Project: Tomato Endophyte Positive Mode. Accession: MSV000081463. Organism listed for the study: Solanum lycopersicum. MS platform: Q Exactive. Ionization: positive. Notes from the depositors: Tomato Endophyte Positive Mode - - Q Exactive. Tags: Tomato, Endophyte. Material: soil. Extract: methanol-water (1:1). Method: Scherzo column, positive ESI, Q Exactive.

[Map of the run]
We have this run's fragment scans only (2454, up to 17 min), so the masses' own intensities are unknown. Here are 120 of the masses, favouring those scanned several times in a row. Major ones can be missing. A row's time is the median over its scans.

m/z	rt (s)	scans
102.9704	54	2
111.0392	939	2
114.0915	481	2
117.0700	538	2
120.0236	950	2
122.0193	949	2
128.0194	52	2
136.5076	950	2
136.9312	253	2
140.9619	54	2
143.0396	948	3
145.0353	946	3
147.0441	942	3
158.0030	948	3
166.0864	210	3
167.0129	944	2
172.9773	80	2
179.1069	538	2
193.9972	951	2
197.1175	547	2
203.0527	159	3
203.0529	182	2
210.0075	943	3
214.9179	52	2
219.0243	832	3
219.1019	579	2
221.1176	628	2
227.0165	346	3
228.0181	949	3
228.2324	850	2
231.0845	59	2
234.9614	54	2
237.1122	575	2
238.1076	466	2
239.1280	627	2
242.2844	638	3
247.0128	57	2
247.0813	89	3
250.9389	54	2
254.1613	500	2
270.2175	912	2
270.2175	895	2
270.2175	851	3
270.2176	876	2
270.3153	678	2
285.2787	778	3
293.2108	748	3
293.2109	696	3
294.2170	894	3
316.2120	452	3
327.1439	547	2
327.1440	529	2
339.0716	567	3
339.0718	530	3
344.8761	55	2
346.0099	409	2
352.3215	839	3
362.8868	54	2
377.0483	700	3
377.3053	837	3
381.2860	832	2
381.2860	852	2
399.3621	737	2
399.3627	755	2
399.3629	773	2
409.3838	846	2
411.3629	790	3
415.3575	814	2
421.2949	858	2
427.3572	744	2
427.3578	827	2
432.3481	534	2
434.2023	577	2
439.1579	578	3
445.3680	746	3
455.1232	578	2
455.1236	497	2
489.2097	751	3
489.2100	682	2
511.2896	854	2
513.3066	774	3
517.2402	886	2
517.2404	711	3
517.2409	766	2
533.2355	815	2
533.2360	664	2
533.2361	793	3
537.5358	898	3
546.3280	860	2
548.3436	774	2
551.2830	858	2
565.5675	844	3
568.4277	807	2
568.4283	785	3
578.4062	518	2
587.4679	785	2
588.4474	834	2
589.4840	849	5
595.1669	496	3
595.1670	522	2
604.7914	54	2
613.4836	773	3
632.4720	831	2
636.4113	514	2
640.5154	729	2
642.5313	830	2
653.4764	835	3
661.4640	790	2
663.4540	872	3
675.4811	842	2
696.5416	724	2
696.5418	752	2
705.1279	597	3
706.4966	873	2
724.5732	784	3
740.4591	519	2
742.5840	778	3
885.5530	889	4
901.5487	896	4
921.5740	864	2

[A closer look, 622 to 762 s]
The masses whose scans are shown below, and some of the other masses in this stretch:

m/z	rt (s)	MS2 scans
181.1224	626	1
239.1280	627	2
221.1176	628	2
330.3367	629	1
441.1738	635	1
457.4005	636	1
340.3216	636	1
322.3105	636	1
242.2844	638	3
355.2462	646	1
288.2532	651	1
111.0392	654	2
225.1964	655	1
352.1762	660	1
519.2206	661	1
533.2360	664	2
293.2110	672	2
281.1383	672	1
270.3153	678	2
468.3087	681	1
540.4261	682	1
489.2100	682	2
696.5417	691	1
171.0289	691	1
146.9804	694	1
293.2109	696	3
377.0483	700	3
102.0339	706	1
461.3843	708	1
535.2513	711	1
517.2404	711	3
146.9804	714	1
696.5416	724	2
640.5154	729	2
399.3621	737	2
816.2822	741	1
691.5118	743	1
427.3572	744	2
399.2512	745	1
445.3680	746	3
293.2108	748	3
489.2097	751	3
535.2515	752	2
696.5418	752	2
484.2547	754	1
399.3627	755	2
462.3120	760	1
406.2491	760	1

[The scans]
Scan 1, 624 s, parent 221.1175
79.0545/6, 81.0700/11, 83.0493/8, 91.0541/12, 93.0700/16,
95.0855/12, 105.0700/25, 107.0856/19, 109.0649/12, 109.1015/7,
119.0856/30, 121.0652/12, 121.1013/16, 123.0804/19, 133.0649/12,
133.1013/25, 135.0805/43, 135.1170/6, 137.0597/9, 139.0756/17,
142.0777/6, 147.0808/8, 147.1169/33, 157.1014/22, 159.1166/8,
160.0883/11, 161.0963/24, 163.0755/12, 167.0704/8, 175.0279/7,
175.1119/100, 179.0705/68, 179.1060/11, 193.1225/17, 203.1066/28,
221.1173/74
Composition C13H17O3+; not identified further.
Assigned peaks: 221.1173 = C13H17O3+ (precursor); 203.1066 = C13H15O2+; 193.1225 = C12H17O2+; 179.1060 = C11H15O2+; 179.0705 = C10H11O3+; 175.1119 = C12H15O+; 167.0704 = C9H11O3+; 163.0755 = C10H11O2+; 161.0963 = C11H13O+; 160.0883 = C11H12O+•; 159.1166 = C12H15+; 157.1014 = C12H13+; 147.1169 = C11H15+; 147.0808 = C10H11O+; 139.0756 = C8H11O2+; 137.0597 = C8H9O2+; 135.1170 = C10H15+; 135.0805 = C9H11O+; 133.1013 = C10H13+; 133.0649 = C9H9O+; 123.0804 = C8H11O+; 121.1013 = C9H13+; 121.0652 = C8H9O+; 119.0856 = C9H11+; 109.1015 = C8H13+; 109.0649 = C7H9O+; 107.0856 = C8H11+; 105.0700 = C8H9+; 95.0855 = C7H11+; 93.0700 = C7H9+; 91.0541 = C7H7+; 83.0493 = C5H7O+; 81.0700 = C6H9+; 79.0545 = C6H7+

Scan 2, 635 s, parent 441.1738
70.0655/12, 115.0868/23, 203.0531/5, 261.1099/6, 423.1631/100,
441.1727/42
Precursor loses H2O to 423.1631. Small ions: 115.0868 C5H11N2O+, 70.0655 C4H8N+. Tentative formulas, best first: C17H25N6O8+ 0.21. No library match.

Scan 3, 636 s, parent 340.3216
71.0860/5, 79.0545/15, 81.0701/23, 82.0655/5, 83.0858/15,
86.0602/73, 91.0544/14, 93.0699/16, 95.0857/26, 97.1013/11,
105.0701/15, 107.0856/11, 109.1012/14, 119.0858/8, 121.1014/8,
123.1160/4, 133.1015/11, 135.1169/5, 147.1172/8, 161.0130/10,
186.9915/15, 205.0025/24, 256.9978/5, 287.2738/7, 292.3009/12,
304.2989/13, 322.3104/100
Likely formula C21H41NO2 ([M+H]+, ion C21H42NO2+).
Assigned peaks: 322.3104 = C21H40NO+; 304.2989 = C21H38N+; 292.3009 = C20H38N+; 287.2738 = C21H35+; 147.1172 = C11H15+; 135.1169 = C10H15+; 133.1015 = C10H13+; 123.1160 = C9H15+; 121.1014 = C9H13+; 119.0858 = C9H11+; 109.1012 = C8H13+; 107.0856 = C8H11+; 105.0701 = C8H9+; 97.1013 = C7H13+; 95.0857 = C7H11+; 93.0699 = C7H9+; 91.0544 = C7H7+; 86.0602 = C4H8NO+; 83.0858 = C6H11+; 82.0655 = C5H8N+; 81.0701 = C6H9+; 79.0545 = C6H7+; 71.0860 = C5H11+

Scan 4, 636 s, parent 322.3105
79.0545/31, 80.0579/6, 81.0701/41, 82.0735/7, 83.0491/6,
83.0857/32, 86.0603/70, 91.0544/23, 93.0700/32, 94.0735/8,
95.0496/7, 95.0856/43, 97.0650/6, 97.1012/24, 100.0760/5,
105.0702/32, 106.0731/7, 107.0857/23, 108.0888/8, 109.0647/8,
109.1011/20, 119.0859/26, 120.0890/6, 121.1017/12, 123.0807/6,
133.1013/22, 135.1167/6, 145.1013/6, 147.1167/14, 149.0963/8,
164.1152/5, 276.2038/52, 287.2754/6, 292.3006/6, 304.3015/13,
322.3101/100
Comes out with scan 3, and the two masses fit one molecule, C21H41NO2, as [M+H]+ there and [M+H-H2O]+ here. The ion is then C21H40NO+.
Assigned peaks: 322.3101 = C21H40NO+ (precursor); 304.3015 = C21H38N+; 292.3006 = C20H38N+; 287.2754 = C21H35+; 149.0963 = C10H13O+; 147.1167 = C11H15+; 145.1013 = C11H13+; 135.1167 = C10H15+; 133.1013 = C10H13+; 123.0807 = C8H11O+; 121.1017 = C9H13+; 119.0859 = C9H11+; 109.1011 = C8H13+; 109.0647 = C7H9O+; 107.0857 = C8H11+; 105.0702 = C8H9+; 100.0760 = C5H10NO+; 97.1012 = C7H13+; 97.0650 = C6H9O+; 95.0856 = C7H11+; 95.0496 = C6H7O+; 93.0700 = C7H9+; 91.0544 = C7H7+; 86.0603 = C4H8NO+; 83.0857 = C6H11+; 83.0491 = C5H7O+; 81.0701 = C6H9+; 79.0545 = C6H7+

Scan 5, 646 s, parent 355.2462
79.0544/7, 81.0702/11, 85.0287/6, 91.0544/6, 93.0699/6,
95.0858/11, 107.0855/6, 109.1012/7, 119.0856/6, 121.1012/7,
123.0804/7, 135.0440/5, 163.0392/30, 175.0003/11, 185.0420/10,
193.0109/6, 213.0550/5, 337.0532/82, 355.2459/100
Small ions: 121.1012 C9H13+, 119.0856 C9H11+, 109.1012 C8H13+, 107.0855 C8H11+, 95.0858 C7H11+, 93.0699 C7H9+, 91.0544 C7H7+, 85.0287 C4H5O2+, 81.0702 C6H9+, 79.0544 C6H7+. Formula: undetermined. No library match.

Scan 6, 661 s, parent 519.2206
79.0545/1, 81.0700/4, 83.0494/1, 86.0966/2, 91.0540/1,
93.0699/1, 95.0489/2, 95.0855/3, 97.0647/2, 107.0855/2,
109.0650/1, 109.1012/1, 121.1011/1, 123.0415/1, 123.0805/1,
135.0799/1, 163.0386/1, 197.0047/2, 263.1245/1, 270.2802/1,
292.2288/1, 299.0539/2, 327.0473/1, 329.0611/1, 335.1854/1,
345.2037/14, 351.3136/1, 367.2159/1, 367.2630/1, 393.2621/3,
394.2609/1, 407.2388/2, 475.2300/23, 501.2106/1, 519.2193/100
Ion formula probably C25H36NaO10+.
Assigned peaks: 519.2193 = C25H36NaO10+ (precursor); 501.2106 = C25H34NaO9+; 475.2300 = C24H36NaO8+; 345.2037 = C19H30NaO4+; 335.1854 = C19H27O5+; 299.0539 = C14H12NaO6+; 263.1245 = C13H20NaO4+; 163.0386 = C9H7O3+; 135.0799 = C9H11O+; 123.0805 = C8H11O+; 123.0415 = C5H8NaO2+; 121.1011 = C9H13+; 109.1012 = C8H13+; 109.0650 = C7H9O+; 107.0855 = C8H11+; 97.0647 = C6H9O+; 95.0855 = C7H11+; 95.0489 = C6H7O+; 93.0699 = C7H9+; 91.0540 = C7H7+; 83.0494 = C5H7O+; 81.0700 = C6H9+; 79.0545 = C6H7+

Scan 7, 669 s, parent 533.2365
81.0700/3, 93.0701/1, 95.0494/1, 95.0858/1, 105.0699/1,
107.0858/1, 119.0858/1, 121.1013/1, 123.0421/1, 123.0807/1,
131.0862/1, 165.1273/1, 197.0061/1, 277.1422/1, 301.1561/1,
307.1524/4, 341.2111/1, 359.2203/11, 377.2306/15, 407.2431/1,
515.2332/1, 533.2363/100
Likely formula C26H38O10 ([M+Na]+, ion C26H38NaO10+).
Assigned peaks: 533.2363 = C26H38NaO10+ (precursor); 307.1524 = C15H24NaO5+; 197.0061 = C6H6NaO6+; 165.1273 = C11H17O+; 131.0862 = C10H11+; 123.0807 = C8H11O+; 123.0421 = C5H8NaO2+; 121.1013 = C9H13+; 119.0858 = C9H11+; 107.0858 = C8H11+; 105.0699 = C8H9+; 95.0858 = C7H11+; 95.0494 = C6H7O+; 93.0701 = C7H9+; 81.0700 = C6H9+

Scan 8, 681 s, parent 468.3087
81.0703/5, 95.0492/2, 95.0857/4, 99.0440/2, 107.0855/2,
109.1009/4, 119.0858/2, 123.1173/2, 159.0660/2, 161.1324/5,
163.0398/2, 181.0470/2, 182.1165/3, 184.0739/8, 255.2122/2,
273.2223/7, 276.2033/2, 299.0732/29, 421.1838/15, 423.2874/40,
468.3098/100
Ion formula probably C22H47NO7P+. Class: Glycerophospholipids. A better scan would help confirm this.
Assigned peaks: 468.3098 = C22H47NO7P+ (precursor); 423.2874 = C21H44O6P+; 273.2223 = C19H29O+; 255.2122 = C19H27+; 184.0739 = C5H15NO4P+; 163.0398 = C9H7O3+; 161.1324 = C12H17+; 159.0660 = C7H11O4+; 123.1173 = C9H15+; 119.0858 = C9H11+; 109.1009 = C8H13+; 107.0855 = C8H11+; 99.0440 = C5H7O2+; 95.0857 = C7H11+; 95.0492 = C6H7O+; 81.0703 = C6H9+

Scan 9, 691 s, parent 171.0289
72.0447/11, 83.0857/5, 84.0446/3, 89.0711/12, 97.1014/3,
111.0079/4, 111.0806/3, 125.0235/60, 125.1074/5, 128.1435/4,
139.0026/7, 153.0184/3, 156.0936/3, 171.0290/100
Likely formula C7H6O5 ([M+H]+, ion C7H7O5+).
Assigned peaks: 171.0290 = C7H7O5+ (precursor); 153.0184 = C7H5O4+; 125.0235 = C6H5O3+; 111.0079 = C5H3O3+

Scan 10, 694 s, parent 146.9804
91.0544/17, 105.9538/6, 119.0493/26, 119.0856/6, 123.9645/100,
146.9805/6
Formula: undetermined. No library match.

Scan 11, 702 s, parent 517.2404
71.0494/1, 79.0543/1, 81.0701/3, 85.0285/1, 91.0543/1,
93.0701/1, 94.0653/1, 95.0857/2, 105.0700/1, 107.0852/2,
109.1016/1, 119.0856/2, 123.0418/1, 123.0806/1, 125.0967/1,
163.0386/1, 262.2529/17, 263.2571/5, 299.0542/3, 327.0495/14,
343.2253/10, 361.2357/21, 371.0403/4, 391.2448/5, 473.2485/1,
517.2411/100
Likely formula C26H38O9 ([M+Na]+, ion C26H38NaO9+).

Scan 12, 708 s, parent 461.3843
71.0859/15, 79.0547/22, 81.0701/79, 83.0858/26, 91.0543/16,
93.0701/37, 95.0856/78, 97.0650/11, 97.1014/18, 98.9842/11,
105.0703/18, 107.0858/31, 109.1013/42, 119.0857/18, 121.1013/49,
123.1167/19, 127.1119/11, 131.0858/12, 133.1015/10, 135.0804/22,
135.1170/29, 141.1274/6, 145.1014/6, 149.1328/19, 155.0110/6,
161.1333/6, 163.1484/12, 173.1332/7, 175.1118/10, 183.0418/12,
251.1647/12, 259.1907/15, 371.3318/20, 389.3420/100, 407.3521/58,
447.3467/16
Likely formula C26H52O6 ([M+H]+, ion C26H53O6+).
Structure candidates for C26H52O6 [M+H]+, most likely first: 2,16,17,21-tetrahydroxyhexacosanoic acid, CCCCCC(O)CCCC(O)C(O)CCCCCCCCCCCCCC(O)C(=O)O: 0.11; [1,2,2,3,3-pentakis(hydroxymethyl)cycloicosyl]methanol, OCC1(CO)CCCCCCCCCCCCCCCCCC(CO)(CO)C1(CO)CO: 0.03; something else: 0.86
Assigned peaks: 407.3521 = C26H47O3+; 389.3420 = C26H45O2+; 371.3318 = C26H43O+; 259.1907 = C14H27O4+; 251.1647 = C15H23O3+; 175.1118 = C12H15O+; 173.1332 = C13H17+; 163.1484 = C12H19+; 161.1333 = C12H17+; 149.1328 = C11H17+; 145.1014 = C11H13+; 141.1274 = C9H17O+; 135.1170 = C10H15+; 135.0804 = C9H11O+; 133.1015 = C10H13+; 131.0858 = C10H11+; 127.1119 = C8H15O+; 123.1167 = C9H15+; 121.1013 = C9H13+; 119.0857 = C9H11+; 109.1013 = C8H13+; 107.0858 = C8H11+; 105.0703 = C8H9+; 97.1014 = C7H13+; 97.0650 = C6H9O+; 95.0856 = C7H11+; 93.0701 = C7H9+; 91.0543 = C7H7+; 83.0858 = C6H11+; 81.0701 = C6H9+; 79.0547 = C6H7+; 71.0859 = C5H11+

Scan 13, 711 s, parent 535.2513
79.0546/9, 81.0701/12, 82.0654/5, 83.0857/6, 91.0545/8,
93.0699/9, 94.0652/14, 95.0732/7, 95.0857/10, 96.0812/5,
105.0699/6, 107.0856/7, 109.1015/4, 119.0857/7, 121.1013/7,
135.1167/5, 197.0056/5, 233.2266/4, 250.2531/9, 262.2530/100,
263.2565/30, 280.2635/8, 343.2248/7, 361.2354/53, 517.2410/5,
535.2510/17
Likely formula C26H40O10 ([M+Na]+, ion C26H40NaO10+). Some main peaks are unassigned, so the spectrum may be mixed.

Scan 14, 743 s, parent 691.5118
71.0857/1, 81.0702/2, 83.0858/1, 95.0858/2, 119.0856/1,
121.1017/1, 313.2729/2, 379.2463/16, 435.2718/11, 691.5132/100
Likely formula C39H72O8 ([M+Na]+, ion C39H72NaO8+). Class: Fatty Acyls.
Structure candidates for C39H72O8 [M+Na]+, most likely first: CCCCCC(O)C=CC1C(O)CC(O)C1CCCCCCC(=O)OCC(O)COC(=O)CCCCCCCCCCCCC(C)C: 0.07; CCCCCCCCCCCCCCCC(=O)OCC(O)COC(=O)CCCCCCC1C(O)CC(O)C1C=CC(O)CCCCC: 0.04; something else: 0.89
Assigned peaks: 691.5132 = C39H72NaO8+ (precursor); 435.2718 = C23H40NaO6+; 313.2729 = C19H37O3+; 121.1017 = C9H13+; 119.0856 = C9H11+; 95.0858 = C7H11+; 83.0858 = C6H11+; 81.0702 = C6H9+; 71.0857 = C5H11+

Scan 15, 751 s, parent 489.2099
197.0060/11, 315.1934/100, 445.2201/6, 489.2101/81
Likely formula C24H34O9 ([M+Na]+, ion C24H34NaO9+).
Assigned peaks: 489.2101 = C24H34NaO9+ (precursor); 445.2201 = C23H34NaO7+; 315.1934 = C18H28NaO3+; 197.0060 = C6H6NaO6+

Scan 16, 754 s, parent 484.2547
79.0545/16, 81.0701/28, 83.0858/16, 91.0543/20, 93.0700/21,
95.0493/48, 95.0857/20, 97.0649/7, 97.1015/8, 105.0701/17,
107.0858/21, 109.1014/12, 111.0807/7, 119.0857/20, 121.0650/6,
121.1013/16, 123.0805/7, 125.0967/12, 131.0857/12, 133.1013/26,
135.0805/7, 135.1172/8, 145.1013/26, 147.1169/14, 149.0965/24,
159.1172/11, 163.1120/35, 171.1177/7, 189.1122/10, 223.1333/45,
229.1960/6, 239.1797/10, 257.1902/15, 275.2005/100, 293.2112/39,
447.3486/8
Elutes with scan 15, and the two masses fit one molecule, C24H34O9, as [M+Na]+ there and [M+NH4]+ here. The ion is then C24H38NO9+.
Assigned peaks: 293.2112 = C18H29O3+; 275.2005 = C18H27O2+; 257.1902 = C18H25O+; 239.1797 = C18H23+; 229.1960 = C17H25+; 223.1333 = C13H19O3+; 189.1122 = C9H17O4+; 171.1177 = C13H15+; 163.1120 = C11H15O+; 159.1172 = C12H15+; 149.0965 = C10H13O+; 147.1169 = C11H15+; 145.1013 = C11H13+; 135.1172 = C10H15+; 135.0805 = C9H11O+; 133.1013 = C10H13+; 131.0857 = C10H11+; 125.0967 = C8H13O+; 123.0805 = C8H11O+; 121.1013 = C9H13+; 121.0650 = C8H9O+; 119.0857 = C9H11+; 111.0807 = C7H11O+; 109.1014 = C8H13+; 107.0858 = C8H11+; 105.0701 = C8H9+; 97.1015 = C7H13+; 97.0649 = C6H9O+; 95.0857 = C7H11+; 95.0493 = C6H7O+; 93.0700 = C7H9+; 91.0543 = C7H7+; 83.0858 = C6H11+; 81.0701 = C6H9+; 79.0545 = C6H7+

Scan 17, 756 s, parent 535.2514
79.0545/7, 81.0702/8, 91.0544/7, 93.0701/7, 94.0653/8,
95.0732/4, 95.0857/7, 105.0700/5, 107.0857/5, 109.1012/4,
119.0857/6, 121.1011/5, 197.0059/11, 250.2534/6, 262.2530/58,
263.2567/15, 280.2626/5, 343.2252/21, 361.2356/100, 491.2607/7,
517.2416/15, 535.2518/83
Likely formula C26H40O10 ([M+Na]+, ion C26H40NaO10+).
Assigned peaks: 535.2518 = C26H40NaO10+ (precursor); 517.2416 = C26H38NaO9+; 491.2607 = C25H40NaO8+; 361.2356 = C20H34NaO4+; 343.2252 = C20H32NaO3+; 197.0059 = C6H6NaO6+; 121.1011 = C9H13+; 119.0857 = C9H11+; 109.1012 = C8H13+; 107.0857 = C8H11+; 105.0700 = C8H9+; 95.0857 = C7H11+; 93.0701 = C7H9+; 91.0544 = C7H7+; 81.0702 = C6H9+; 79.0545 = C6H7+

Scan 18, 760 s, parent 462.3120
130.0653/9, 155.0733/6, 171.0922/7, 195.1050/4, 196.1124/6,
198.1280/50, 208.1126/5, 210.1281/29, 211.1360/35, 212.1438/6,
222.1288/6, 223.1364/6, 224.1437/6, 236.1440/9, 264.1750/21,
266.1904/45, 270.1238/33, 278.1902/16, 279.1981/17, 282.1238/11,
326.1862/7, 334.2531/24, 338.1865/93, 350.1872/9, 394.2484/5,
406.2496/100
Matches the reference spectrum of echinulin. Formula C29H39N3O2, ion [M+H]+, structure c12cc(CC=C(C)C)cc(CC=C(C)C)c1[nH]c(C(C)(C)C=C)c2CC1NC(=O)C(C)NC1=O. Compound class: Organic acids and derivatives / Carboxylic acids and derivatives.
Assigned peaks: 406.2496 = C25H32N3O2+; 394.2484 = C24H32N3O2+; 350.1872 = C21H24N3O2+; 338.1865 = C20H24N3O2+; 334.2531 = C24H32N+; 326.1862 = C19H24N3O2+; 282.1238 = C16H16N3O2+; 279.1981 = C20H25N+•; 278.1902 = C20H24N+; 270.1238 = C15H16N3O2+; 266.1904 = C19H24N+; 264.1750 = C19H22N+; 236.1440 = C17H18N+; 224.1437 = C16H18N+; 222.1288 = C16H16N+; 212.1438 = C15H18N+; 211.1360 = C15H17N+•; 210.1281 = C15H16N+; 208.1126 = C15H14N+; 198.1280 = C14H16N+; 196.1124 = C14H14N+; 171.0922 = C11H11N2+; 130.0653 = C9H8N+ indolylmethyl (quinolinium)

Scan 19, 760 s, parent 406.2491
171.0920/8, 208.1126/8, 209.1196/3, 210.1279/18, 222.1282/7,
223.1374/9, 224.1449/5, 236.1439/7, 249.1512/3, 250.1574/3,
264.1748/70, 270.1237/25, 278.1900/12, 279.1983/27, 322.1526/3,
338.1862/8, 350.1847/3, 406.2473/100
Likely formula C25H31N3O2 ([M+H]+, ion C25H32N3O2+).
Assigned peaks: 406.2473 = C25H32N3O2+ (precursor); 338.1862 = C20H24N3O2+; 279.1983 = C20H25N+•; 278.1900 = C20H24N+; 270.1237 = C15H16N3O2+; 264.1748 = C19H22N+; 236.1439 = C17H18N+; 224.1449 = C16H18N+; 222.1282 = C16H16N+; 210.1279 = C15H16N+; 208.1126 = C15H14N+; 171.0920 = C11H11N2+

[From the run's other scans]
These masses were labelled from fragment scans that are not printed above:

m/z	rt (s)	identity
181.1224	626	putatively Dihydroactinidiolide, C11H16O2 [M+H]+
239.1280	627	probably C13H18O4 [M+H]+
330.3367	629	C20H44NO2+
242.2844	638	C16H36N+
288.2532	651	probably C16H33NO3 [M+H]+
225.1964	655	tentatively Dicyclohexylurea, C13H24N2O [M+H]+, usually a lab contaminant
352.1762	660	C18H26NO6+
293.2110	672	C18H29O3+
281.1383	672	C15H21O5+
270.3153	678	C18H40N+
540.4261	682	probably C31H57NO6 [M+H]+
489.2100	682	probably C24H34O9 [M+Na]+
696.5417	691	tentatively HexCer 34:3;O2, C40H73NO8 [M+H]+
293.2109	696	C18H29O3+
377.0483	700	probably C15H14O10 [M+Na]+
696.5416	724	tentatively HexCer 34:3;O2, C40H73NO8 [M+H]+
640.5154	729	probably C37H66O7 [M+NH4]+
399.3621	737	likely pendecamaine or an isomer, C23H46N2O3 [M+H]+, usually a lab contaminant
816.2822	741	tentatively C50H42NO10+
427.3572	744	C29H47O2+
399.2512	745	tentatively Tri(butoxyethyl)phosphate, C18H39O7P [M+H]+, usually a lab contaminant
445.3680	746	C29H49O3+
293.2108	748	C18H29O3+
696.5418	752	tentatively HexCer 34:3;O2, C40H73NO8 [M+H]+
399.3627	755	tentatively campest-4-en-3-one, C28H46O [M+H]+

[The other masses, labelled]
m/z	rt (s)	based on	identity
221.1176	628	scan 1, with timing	probably [M+H-H2O]+ of the molecule that gives 239.1280 (C13H18O4)
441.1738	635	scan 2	unlabelled
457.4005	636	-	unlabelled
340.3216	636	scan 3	probably C21H41NO2 [M+H]+
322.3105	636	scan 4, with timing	probably [M+H-H2O]+ of the molecule that gives 340.3216 (C21H41NO2)
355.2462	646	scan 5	unlabelled
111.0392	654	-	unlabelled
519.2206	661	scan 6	tentatively C25H36NaO10+
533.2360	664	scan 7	probably C26H38O10 [M+Na]+
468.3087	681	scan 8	tentatively C22H47NO7P+
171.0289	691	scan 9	probably C7H6O5 [M+H]+
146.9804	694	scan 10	unlabelled
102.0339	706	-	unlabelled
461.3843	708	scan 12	probably C26H52O6 [M+H]+
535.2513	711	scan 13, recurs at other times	probably C26H40O10 [M+Na]+ (the spectrum may be mixed) (perhaps background, or a peak's tail)
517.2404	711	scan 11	probably C26H38O9 [M+Na]+
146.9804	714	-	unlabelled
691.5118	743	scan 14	probably C39H72O8 [M+Na]+
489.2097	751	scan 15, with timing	probably [M+Na]+ of the molecule that gives 484.2547 (C24H34O9)
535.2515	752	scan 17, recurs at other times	probably C26H40O10 [M+Na]+ (perhaps background, or a peak's tail)
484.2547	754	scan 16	probably C24H34O9 [M+NH4]+
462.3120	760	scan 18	putatively echinulin, C29H39N3O2 [M+H]+
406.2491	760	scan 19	probably C25H31N3O2 [M+H]+

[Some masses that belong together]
- At 627 s, 2 masses probably come from one molecule, C13H18O4: 239.1280 [M+H]+ and 221.1176 [M+H-H2O]+.
- At 636 s, 2 masses probably come from one molecule, C21H41NO2: 340.3216 [M+H]+ and 322.3105 [M+H-H2O]+.
- At 754 s, 2 masses probably come from one molecule, C24H34O9: 484.2547 [M+NH4]+ and 489.2097 [M+Na]+.